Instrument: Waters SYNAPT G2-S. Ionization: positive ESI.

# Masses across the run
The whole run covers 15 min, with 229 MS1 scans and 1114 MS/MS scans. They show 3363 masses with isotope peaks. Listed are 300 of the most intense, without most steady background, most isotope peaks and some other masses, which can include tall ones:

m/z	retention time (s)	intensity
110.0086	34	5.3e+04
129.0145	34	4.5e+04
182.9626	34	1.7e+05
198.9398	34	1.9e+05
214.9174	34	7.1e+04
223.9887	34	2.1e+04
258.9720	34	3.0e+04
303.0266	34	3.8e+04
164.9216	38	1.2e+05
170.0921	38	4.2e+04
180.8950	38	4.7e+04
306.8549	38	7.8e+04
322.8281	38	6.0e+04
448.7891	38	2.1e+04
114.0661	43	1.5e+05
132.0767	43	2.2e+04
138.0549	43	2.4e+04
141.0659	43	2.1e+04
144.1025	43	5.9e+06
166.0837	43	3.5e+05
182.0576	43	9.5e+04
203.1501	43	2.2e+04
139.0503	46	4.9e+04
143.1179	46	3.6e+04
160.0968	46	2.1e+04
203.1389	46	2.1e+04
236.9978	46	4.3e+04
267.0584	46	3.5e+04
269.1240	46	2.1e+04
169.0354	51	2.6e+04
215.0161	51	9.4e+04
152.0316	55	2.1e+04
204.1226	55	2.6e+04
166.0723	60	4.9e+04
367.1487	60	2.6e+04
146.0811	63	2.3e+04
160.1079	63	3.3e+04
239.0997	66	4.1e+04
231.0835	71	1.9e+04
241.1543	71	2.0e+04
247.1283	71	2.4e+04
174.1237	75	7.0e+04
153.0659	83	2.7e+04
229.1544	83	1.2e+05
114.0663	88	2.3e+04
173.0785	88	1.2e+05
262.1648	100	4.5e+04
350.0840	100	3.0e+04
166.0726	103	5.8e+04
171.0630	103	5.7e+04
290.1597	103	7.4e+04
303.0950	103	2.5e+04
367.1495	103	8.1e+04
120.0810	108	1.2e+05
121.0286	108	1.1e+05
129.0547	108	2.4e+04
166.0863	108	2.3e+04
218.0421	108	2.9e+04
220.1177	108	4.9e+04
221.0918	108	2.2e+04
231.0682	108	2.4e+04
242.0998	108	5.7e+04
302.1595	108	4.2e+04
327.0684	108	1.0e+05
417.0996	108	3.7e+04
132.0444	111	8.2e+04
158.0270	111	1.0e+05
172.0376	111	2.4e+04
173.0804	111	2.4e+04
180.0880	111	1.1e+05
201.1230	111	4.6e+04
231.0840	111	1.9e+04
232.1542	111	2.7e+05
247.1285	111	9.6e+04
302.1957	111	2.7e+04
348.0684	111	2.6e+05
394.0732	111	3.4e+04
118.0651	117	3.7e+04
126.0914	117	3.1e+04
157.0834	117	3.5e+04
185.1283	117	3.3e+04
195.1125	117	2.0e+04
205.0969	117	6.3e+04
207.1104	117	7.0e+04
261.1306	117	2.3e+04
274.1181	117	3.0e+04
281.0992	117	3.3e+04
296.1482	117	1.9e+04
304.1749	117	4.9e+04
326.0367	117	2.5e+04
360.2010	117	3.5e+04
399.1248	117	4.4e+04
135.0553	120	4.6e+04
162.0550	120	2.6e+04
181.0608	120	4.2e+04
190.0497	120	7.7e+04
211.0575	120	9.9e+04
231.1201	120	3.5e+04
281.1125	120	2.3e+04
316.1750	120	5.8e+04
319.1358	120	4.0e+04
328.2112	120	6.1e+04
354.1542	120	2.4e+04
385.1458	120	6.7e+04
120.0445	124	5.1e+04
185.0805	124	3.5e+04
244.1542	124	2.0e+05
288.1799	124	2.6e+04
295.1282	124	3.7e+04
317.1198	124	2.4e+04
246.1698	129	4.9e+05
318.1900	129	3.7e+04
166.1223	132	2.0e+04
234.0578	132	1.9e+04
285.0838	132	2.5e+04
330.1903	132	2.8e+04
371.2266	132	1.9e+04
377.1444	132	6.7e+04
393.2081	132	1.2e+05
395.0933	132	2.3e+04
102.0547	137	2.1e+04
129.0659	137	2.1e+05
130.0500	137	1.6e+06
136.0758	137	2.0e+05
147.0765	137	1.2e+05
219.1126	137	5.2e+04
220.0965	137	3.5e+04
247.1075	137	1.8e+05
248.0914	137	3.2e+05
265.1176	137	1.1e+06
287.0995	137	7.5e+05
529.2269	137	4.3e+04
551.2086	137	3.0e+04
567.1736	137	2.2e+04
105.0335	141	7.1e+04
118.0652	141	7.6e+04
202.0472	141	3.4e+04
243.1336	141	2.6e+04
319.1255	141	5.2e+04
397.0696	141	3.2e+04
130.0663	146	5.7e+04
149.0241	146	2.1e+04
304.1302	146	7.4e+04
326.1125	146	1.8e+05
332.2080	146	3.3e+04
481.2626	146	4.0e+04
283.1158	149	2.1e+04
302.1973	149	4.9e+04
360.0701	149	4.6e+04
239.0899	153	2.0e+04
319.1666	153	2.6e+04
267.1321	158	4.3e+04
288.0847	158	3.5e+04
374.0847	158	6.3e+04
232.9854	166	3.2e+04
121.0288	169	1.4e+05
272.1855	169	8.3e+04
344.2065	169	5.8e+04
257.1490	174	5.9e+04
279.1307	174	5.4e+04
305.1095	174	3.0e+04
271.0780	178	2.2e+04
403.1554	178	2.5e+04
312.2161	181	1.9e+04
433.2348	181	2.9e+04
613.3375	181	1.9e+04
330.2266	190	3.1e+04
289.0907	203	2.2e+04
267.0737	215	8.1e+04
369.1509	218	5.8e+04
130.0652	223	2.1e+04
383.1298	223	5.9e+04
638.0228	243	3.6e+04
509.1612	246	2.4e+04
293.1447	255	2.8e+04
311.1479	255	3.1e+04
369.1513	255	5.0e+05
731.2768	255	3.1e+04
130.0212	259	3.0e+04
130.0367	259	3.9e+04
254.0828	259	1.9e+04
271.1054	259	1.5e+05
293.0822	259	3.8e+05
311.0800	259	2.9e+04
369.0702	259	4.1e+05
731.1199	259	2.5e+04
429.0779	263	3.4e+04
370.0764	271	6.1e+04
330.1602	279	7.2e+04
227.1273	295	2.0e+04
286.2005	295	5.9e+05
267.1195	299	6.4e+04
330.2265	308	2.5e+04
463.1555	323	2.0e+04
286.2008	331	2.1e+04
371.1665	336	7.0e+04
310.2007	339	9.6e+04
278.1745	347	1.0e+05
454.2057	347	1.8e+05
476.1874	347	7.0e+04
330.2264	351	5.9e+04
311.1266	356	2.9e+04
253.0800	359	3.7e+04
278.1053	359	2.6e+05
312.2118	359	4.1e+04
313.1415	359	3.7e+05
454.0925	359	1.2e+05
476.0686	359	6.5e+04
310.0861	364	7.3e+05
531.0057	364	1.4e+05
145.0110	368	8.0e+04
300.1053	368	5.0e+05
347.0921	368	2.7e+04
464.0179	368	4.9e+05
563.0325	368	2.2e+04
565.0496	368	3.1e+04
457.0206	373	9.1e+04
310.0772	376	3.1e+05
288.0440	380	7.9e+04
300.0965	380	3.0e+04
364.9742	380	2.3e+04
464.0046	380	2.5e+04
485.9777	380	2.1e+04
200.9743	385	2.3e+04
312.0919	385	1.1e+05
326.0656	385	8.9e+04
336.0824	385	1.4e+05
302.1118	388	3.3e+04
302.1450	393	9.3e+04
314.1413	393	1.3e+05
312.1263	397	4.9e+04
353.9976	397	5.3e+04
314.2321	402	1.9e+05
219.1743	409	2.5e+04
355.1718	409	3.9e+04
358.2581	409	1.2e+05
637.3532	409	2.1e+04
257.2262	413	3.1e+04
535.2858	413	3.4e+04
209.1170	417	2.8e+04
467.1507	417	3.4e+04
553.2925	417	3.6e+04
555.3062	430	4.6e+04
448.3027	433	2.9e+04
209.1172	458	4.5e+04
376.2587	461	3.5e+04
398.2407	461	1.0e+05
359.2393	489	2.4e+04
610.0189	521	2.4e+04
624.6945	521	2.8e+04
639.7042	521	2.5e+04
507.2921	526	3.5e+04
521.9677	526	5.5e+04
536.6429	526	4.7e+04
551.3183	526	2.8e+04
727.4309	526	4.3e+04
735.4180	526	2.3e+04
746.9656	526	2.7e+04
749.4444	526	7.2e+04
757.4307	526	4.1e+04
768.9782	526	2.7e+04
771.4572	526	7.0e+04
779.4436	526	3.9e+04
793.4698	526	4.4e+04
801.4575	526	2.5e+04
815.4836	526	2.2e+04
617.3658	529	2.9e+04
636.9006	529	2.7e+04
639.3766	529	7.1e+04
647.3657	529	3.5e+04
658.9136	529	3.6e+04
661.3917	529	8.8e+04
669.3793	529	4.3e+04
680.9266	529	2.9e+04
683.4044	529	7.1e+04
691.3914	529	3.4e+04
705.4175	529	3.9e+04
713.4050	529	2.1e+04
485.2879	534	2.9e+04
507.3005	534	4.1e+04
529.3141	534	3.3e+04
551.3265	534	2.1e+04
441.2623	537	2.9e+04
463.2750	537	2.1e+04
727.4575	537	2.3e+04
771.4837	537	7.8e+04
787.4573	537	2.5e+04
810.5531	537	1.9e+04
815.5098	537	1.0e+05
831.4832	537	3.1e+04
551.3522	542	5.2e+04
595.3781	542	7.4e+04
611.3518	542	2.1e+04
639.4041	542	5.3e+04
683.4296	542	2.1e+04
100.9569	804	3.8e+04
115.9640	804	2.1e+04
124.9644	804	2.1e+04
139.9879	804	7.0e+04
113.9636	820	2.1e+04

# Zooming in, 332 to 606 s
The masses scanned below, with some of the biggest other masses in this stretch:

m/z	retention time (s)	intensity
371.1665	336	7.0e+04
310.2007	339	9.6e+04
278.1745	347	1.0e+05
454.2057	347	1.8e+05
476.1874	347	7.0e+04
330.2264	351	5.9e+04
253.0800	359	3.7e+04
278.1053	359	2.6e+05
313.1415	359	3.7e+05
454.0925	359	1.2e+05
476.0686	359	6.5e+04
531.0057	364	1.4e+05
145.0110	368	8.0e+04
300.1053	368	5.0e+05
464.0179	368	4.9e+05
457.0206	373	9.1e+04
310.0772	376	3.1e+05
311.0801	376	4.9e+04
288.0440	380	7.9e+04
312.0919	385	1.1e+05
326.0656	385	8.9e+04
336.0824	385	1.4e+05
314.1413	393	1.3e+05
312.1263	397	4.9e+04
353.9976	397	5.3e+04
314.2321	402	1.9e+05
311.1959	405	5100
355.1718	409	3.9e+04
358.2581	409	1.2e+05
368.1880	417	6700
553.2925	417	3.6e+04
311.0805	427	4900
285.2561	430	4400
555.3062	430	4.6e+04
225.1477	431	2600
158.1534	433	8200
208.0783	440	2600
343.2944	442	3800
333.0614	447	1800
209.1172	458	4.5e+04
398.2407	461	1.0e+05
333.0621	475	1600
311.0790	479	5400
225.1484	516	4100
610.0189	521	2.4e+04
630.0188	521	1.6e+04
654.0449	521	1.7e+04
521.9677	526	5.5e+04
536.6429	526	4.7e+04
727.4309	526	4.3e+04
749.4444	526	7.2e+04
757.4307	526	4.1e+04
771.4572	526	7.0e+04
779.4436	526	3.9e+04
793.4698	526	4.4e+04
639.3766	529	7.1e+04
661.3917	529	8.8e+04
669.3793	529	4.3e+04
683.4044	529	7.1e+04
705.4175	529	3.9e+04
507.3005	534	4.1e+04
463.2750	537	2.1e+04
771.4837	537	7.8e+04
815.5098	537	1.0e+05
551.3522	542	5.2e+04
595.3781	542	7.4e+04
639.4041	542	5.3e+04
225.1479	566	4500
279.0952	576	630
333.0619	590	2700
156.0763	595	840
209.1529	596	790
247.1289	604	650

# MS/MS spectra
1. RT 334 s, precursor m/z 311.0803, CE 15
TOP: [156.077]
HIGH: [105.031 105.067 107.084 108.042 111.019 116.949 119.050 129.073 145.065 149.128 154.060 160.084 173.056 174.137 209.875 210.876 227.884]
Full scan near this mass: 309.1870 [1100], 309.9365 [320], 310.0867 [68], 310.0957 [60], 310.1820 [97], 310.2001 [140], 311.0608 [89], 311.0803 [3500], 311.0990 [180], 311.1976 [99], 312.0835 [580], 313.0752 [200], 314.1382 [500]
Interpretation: Tentatively Sulfadimethoxine, COc1cc(NS(=O)(=O)c2ccc(N)cc2)nc(OC)n1 (C12H14N4O4S, [M+H]+). (p = 0.58).
Annotated peaks:
  173.056 = C6H9N2O4+
  156.077 = C6H10N3O2+
  145.065 = C10H9O+
  119.050 = C8H7O+
  111.019 = C4H3N2O2+
  105.067 = C3H9N2O2+
  105.031 = C2H5N2O3+
Ranked candidates for C12H14N4O4S [M+H]+:
  Sulfadimethoxine, COc1cc(NS(=O)(=O)c2ccc(N)cc2)nc(OC)n1 (58%)
  Sulfadoxine, COc1ncnc(NS(=O)(=O)c2ccc(N)cc2)c1OC (7%)
  something else (35%)

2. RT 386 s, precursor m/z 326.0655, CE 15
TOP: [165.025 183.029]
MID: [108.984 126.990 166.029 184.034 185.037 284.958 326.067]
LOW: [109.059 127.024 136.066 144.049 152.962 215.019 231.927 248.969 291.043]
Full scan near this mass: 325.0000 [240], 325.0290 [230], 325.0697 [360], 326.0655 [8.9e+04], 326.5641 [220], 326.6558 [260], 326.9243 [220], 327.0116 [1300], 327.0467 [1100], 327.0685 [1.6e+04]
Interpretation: Formula candidates: C9H16N3O8S+, score 0.16.

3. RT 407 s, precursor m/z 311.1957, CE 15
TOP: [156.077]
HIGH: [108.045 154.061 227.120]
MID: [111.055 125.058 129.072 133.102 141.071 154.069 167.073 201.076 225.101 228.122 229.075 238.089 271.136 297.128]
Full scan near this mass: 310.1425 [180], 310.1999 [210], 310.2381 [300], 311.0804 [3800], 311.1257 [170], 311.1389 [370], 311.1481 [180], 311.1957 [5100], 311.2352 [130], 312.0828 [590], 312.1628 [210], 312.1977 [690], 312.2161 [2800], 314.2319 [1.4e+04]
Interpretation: Fragments with one fitting formula: 133.102 C10H13+. The spectrum may be mixed.

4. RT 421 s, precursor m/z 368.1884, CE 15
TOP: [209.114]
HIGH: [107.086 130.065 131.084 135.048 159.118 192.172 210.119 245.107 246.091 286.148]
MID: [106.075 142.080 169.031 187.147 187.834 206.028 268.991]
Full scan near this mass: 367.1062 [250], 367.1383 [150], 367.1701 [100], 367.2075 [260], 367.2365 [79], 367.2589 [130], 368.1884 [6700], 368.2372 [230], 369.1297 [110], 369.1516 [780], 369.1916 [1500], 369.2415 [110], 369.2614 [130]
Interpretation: Fragments with one fitting formula: 159.118 C12H15+, 107.086 C8H11+.

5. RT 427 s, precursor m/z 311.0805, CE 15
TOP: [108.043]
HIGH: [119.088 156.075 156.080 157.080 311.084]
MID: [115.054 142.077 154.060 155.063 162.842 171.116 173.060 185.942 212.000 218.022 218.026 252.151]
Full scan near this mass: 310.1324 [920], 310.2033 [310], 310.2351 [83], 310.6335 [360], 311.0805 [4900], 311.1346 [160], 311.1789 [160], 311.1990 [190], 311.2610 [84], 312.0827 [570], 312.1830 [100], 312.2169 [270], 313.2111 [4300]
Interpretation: [M+H]+ of C12H14N4O4S, probably Sulfadimethoxine, COc1cc(NS(=O)(=O)c2ccc(N)cc2)nc(OC)n1. A better scan would help confirm this. (p = 0.70).
Annotated peaks:
  311.084 = precursor
  218.026 = C11H8NO2S+
  218.022 = C6H8N3O4S+ (piece *S(=O)(=O)Nc1cc(OC)nc(OC)n1)
  156.080 = C11H10N+
  155.063 = C7H11N2S+
  115.054 = C9H7+
  108.043 = C6H6NO+
Ranked candidates for C12H14N4O4S [M+H]+:
  Sulfadimethoxine, COc1cc(NS(=O)(=O)c2ccc(N)cc2)nc(OC)n1 (70%)
  sulphamoprine, COc1cc(OC)nc(NS(=O)(=O)c2ccc(N)cc2)n1 (16%)
  Sulfadoxine, COc1ncnc(NS(=O)(=O)c2ccc(N)cc2)c1OC (3%)
  something else (11%)

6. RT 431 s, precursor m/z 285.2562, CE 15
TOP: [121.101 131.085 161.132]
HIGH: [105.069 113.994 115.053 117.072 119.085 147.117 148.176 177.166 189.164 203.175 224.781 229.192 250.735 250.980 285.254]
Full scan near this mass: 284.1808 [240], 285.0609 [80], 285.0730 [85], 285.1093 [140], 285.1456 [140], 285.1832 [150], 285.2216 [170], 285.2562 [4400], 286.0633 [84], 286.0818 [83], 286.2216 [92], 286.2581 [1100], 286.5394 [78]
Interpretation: Ion formula C21H33+; adduct and structure open. A better scan would help confirm this. Some main peaks are unassigned, so the spectrum may be mixed.

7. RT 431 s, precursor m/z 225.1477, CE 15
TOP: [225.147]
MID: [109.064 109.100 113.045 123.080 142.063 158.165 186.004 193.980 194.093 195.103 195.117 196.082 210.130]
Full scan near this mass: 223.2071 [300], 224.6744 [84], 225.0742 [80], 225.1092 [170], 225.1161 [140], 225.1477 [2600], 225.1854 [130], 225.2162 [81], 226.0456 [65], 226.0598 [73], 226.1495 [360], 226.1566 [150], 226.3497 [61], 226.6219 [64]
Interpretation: Ion formula probably C13H21O3+. The call may need more than this one scan.

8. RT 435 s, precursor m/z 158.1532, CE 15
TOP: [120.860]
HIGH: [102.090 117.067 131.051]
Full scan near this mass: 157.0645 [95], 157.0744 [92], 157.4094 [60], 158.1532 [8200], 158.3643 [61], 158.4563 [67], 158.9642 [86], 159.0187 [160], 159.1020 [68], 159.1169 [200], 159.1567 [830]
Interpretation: Ion formula probably C9H20NO+. A better scan would help confirm this. Some main peaks are unassigned, so the spectrum may be mixed.

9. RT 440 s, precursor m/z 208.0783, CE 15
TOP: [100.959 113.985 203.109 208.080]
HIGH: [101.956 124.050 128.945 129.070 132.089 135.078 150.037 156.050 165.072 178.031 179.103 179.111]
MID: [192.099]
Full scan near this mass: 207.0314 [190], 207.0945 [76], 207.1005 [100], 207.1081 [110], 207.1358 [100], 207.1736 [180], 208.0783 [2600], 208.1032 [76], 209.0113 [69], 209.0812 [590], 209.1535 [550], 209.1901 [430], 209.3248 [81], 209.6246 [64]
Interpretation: Ion formula C11H14NOS+; adduct and structure open. A better scan would help confirm this. Some main peaks are unassigned, so the spectrum may be mixed.

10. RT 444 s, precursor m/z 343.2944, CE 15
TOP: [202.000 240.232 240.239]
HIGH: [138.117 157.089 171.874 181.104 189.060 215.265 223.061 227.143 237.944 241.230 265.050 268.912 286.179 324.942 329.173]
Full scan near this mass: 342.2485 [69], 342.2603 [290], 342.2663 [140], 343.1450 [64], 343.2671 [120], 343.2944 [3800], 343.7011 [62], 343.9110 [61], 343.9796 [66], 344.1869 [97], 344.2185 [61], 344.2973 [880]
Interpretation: Ion formula probably C19H39N2O3+. A better scan would help confirm this. Some main peaks are unassigned, so the spectrum may be mixed.

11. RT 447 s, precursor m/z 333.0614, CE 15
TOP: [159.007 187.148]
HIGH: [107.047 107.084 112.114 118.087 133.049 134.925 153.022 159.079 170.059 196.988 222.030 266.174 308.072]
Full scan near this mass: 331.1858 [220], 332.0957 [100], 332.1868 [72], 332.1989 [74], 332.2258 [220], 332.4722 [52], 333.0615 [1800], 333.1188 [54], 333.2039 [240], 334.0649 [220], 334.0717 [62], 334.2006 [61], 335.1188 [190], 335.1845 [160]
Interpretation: Ion formula C12H14N4NaO4S+; adduct and structure open. This ion alone may not settle the call.

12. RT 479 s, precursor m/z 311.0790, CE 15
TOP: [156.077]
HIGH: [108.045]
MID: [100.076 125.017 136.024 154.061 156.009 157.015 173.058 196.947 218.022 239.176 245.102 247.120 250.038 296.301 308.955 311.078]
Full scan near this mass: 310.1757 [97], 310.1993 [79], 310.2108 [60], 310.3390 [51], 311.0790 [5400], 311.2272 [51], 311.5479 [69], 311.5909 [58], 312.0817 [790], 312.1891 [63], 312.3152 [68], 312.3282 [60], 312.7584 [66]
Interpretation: [M+H]+ of C12H14N4O4S; probably Sulfadimethoxine, COc1cc(NS(=O)(=O)c2ccc(N)cc2)nc(OC)n1 or a near isomer. (p = 0.88). Likely class: Benzene and substituted derivatives.
Annotated peaks:
  311.078 = precursor
  247.120 = C12H15N4O2+
  245.102 = C12H13N4O2+
  156.077 = C6H10N3O2+
  154.061 = C6H8N3O2+
  125.017 = C5H5N2S+
  108.045 = C6H6NO+
  100.076 = C5H10NO+
Ranked candidates for C12H14N4O4S [M+H]+:
  Sulfadimethoxine, COc1cc(NS(=O)(=O)c2ccc(N)cc2)nc(OC)n1 (50%)
  Sulfadoxine, COc1ncnc(NS(=O)(=O)c2ccc(N)cc2)c1OC (10%)
  sulphamoprine, COc1cc(OC)nc(NS(=O)(=O)c2ccc(N)cc2)n1 (6%)
  something else (34%)

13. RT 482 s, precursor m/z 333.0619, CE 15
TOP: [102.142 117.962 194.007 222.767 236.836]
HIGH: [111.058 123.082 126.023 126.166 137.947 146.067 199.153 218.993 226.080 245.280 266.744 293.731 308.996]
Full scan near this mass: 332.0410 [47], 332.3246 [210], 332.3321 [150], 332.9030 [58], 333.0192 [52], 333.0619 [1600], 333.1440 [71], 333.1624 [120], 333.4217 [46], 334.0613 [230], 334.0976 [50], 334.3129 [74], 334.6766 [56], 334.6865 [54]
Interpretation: Ion formula C12H14N4NaO4S+; adduct and structure open. This ion alone may not settle the call. Some main peaks are unassigned, so the spectrum may be mixed.

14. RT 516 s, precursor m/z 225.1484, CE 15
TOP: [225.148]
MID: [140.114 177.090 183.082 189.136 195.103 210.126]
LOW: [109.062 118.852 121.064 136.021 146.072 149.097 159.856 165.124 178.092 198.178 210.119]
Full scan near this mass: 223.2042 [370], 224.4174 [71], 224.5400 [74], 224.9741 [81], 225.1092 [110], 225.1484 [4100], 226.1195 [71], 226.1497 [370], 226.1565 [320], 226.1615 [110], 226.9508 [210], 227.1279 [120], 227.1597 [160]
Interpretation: Ion formula probably C13H21O3+. The call may need more than this one scan.

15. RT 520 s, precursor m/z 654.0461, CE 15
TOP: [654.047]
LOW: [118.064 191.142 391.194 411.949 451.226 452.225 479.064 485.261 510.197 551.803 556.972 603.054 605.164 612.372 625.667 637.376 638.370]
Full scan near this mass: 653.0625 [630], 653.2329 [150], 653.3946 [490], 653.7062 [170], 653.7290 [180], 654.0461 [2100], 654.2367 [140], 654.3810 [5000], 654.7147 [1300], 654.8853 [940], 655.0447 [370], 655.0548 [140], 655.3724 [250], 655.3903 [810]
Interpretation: Likely multiply charged ion. This ion alone may not settle the call. (p = 0.90) The spectrum may be mixed.

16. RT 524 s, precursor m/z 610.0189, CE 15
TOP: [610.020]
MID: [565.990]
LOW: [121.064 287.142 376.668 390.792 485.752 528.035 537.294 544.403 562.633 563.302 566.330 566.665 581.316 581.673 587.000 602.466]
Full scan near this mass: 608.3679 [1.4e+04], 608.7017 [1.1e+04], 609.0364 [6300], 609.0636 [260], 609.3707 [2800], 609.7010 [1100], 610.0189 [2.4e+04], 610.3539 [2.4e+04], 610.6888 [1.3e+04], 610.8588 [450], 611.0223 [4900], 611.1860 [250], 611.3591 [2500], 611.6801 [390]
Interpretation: Likely multiply charged ion. This ion alone may not settle the call. (p = 0.90) The spectrum may be mixed.

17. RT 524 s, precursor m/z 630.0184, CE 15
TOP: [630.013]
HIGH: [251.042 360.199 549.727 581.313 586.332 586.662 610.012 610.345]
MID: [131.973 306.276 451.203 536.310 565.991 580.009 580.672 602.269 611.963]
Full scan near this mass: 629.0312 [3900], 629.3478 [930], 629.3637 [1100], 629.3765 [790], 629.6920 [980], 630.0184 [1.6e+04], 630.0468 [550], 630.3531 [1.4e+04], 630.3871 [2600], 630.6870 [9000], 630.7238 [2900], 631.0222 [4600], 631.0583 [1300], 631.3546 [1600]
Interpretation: Mass differences fit HF to 610.012. The spectrum may be mixed.

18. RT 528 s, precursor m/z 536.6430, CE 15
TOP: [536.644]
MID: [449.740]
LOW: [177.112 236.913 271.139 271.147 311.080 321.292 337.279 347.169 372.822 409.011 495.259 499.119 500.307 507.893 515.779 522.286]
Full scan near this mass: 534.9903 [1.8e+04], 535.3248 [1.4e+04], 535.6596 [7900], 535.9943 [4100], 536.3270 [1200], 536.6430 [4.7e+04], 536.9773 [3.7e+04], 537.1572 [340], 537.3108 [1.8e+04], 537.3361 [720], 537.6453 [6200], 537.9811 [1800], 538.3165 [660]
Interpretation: Likely multiply charged ion. This ion alone may not settle the call. (p = 0.90) The spectrum may be mixed.

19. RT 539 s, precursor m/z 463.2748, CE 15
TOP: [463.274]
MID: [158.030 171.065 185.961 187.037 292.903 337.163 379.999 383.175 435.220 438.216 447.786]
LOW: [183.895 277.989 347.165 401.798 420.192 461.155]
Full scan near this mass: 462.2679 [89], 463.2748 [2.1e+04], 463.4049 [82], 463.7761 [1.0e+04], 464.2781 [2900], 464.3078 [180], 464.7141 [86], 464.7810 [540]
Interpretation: Likely multiply charged ion. This ion alone may not settle the call. (p = 0.90)

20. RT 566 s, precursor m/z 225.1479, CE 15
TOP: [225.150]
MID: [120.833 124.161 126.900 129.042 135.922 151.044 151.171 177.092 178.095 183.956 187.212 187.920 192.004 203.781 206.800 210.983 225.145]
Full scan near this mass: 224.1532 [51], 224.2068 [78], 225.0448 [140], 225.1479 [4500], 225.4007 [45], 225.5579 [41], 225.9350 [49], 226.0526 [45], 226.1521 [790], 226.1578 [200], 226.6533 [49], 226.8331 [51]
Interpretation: Ion formula probably C13H21O3+. A better scan would help confirm this. Some main peaks are unassigned, so the spectrum may be mixed.

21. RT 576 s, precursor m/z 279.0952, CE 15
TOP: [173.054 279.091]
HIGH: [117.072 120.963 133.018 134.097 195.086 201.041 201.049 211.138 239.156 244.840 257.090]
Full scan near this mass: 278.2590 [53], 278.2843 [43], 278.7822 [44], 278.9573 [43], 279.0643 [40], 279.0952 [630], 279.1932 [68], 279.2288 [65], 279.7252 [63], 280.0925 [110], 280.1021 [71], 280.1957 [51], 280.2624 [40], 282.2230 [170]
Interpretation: Ion formula C18H16OP+; adduct and structure open. A better scan would help confirm this. Some main peaks are unassigned, so the spectrum may be mixed. The spectrum may be mixed.

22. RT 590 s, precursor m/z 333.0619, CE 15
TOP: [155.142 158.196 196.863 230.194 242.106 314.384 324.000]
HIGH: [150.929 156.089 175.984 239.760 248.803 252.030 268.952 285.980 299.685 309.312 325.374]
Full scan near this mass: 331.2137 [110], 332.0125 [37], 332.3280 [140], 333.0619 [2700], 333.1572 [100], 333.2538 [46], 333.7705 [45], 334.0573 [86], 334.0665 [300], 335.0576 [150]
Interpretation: Ion formula probably C12H14N4NaO4S+. This ion alone may not settle the call. Some main peaks are unassigned, so the spectrum may be mixed.

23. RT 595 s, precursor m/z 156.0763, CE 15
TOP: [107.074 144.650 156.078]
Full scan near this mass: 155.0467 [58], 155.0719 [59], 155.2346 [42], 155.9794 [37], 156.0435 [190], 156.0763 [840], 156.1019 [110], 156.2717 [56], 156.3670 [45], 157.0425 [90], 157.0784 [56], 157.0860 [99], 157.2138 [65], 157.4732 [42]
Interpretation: Ion formula probably C6H10N3O2+. A better scan would help confirm this.

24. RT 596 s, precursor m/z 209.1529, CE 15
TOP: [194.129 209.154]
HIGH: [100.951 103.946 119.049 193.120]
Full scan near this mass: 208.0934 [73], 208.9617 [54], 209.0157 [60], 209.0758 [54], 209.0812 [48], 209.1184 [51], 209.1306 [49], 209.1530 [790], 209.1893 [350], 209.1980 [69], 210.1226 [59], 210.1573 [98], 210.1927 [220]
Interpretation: Ion formula probably C13H21O2+. A better scan would help confirm this. The spectrum may be mixed.

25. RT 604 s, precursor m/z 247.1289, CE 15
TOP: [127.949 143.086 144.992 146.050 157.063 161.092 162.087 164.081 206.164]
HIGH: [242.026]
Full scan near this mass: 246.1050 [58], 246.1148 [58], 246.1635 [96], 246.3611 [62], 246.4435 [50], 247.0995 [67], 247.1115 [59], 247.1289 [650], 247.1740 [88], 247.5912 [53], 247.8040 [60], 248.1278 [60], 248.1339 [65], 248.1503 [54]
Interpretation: Ion formula probably C13H20NaO3+. This ion alone may not settle the call. Some main peaks are unassigned, so the spectrum may be mixed. The spectrum may be mixed.

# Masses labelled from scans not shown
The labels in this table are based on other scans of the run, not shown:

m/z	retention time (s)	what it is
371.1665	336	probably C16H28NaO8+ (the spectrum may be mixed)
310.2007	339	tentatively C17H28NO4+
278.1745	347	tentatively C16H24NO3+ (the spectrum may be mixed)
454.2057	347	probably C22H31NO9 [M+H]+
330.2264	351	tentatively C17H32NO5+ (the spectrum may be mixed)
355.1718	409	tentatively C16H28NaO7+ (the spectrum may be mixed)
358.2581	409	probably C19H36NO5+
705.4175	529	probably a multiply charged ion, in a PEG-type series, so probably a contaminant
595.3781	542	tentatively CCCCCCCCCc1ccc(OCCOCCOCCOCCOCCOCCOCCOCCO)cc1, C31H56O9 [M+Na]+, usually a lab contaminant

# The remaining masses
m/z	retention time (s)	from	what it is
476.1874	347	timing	probably [M+Na]+ of the molecule that gives 454.2057 (C22H31NO9)
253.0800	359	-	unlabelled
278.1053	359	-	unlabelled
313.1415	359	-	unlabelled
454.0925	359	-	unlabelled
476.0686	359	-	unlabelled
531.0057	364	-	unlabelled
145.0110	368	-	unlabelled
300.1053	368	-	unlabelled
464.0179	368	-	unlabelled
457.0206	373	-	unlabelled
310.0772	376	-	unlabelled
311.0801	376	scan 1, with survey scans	probably an isotope peak of 310.0772, and not the ion that its scan alone suggests
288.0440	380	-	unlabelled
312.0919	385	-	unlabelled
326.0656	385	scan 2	unlabelled
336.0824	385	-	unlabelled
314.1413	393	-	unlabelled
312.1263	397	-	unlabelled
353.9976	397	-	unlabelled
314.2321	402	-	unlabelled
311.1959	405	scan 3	unlabelled
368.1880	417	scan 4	unlabelled
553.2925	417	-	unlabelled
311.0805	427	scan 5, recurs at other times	likely Sulfadimethoxine, C12H14N4O4S [M+H]+, often an added standard (perhaps background, or a peak's tail)
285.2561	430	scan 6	probably C21H33+ (the spectrum may be mixed)
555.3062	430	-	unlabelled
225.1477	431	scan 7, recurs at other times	tentatively C13H21O3+ (perhaps background, or a peak's tail)
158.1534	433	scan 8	tentatively C9H20NO+ (the spectrum may be mixed)
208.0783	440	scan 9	probably C11H14NOS+ (the spectrum may be mixed)
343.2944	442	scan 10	tentatively C19H39N2O3+ (the spectrum may be mixed)
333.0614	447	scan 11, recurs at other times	probably C12H14N4NaO4S+ (perhaps background, or a peak's tail)
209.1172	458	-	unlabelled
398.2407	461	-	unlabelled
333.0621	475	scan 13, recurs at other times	probably C12H14N4NaO4S+ (the spectrum may be mixed) (perhaps background, or a peak's tail)
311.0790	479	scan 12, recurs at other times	likely Sulfadimethoxine or an isomer, C12H14N4O4S [M+H]+, often an added standard (perhaps background, or a peak's tail)
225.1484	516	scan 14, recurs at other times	tentatively C13H21O3+ (perhaps background, or a peak's tail)
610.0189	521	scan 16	probably a multiply charged ion, in a PEG-type series, so probably a contaminant
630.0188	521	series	probably an ethoxylated polymer, one of a series 44.026 Da apart in neutral mass
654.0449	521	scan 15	probably a multiply charged ion, in a PEG-type series, so probably a contaminant
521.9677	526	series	probably an ethoxylated polymer, one of a series 44.026 Da apart in neutral mass
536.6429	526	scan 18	probably a multiply charged ion, in a PEG-type series, so probably a contaminant
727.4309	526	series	probably an ethoxylated polymer, one of a series 44.026 Da apart in neutral mass
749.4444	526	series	probably an ethoxylated polymer, one of a series 44.026 Da apart in neutral mass
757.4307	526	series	probably an ethoxylated polymer, one of a series 44.026 Da apart in neutral mass
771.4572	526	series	probably an ethoxylated polymer, one of a series 44.026 Da apart in neutral mass
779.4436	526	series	probably an ethoxylated polymer, one of a series 44.026 Da apart in neutral mass
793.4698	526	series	probably an ethoxylated polymer, one of a series 44.026 Da apart in neutral mass
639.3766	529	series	probably an ethoxylated polymer, one of a series 44.026 Da apart in neutral mass
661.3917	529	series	probably an ethoxylated polymer, one of a series 44.026 Da apart in neutral mass
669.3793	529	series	probably an ethoxylated polymer, one of a series 44.026 Da apart in neutral mass
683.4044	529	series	probably an ethoxylated polymer, one of a series 44.026 Da apart in neutral mass
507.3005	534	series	probably an ethoxylated polymer, one of a series 44.026 Da apart in neutral mass
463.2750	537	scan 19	probably a multiply charged ion, in a PEG-type series, so probably a contaminant
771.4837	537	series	probably an ethoxylated polymer, one of a series 44.026 Da apart in neutral mass
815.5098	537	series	probably an ethoxylated polymer, one of a series 44.026 Da apart in neutral mass
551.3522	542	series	probably an ethoxylated polymer, one of a series 44.026 Da apart in neutral mass
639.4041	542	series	probably an ethoxylated polymer, one of a series 44.026 Da apart in neutral mass
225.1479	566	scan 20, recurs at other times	tentatively C13H21O3+ (the spectrum may be mixed) (perhaps background, or a peak's tail)
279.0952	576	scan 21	probably C18H16OP+ (the spectrum may be mixed)
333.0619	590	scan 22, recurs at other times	tentatively C12H14N4NaO4S+ (the spectrum may be mixed) (perhaps background, or a peak's tail)
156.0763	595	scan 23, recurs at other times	tentatively C6H10N3O2+ (perhaps background, or a peak's tail)
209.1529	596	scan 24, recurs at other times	tentatively C13H21O2+ (the spectrum may be mixed) (perhaps background, or a peak's tail)
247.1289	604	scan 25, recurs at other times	tentatively C13H20NaO3+ (the spectrum may be mixed) (perhaps background, or a peak's tail)

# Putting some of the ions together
- At 347 s, 2 masses probably come from one molecule, C22H31NO9: 454.2057 [M+H]+ and 476.1874 [M+Na]+.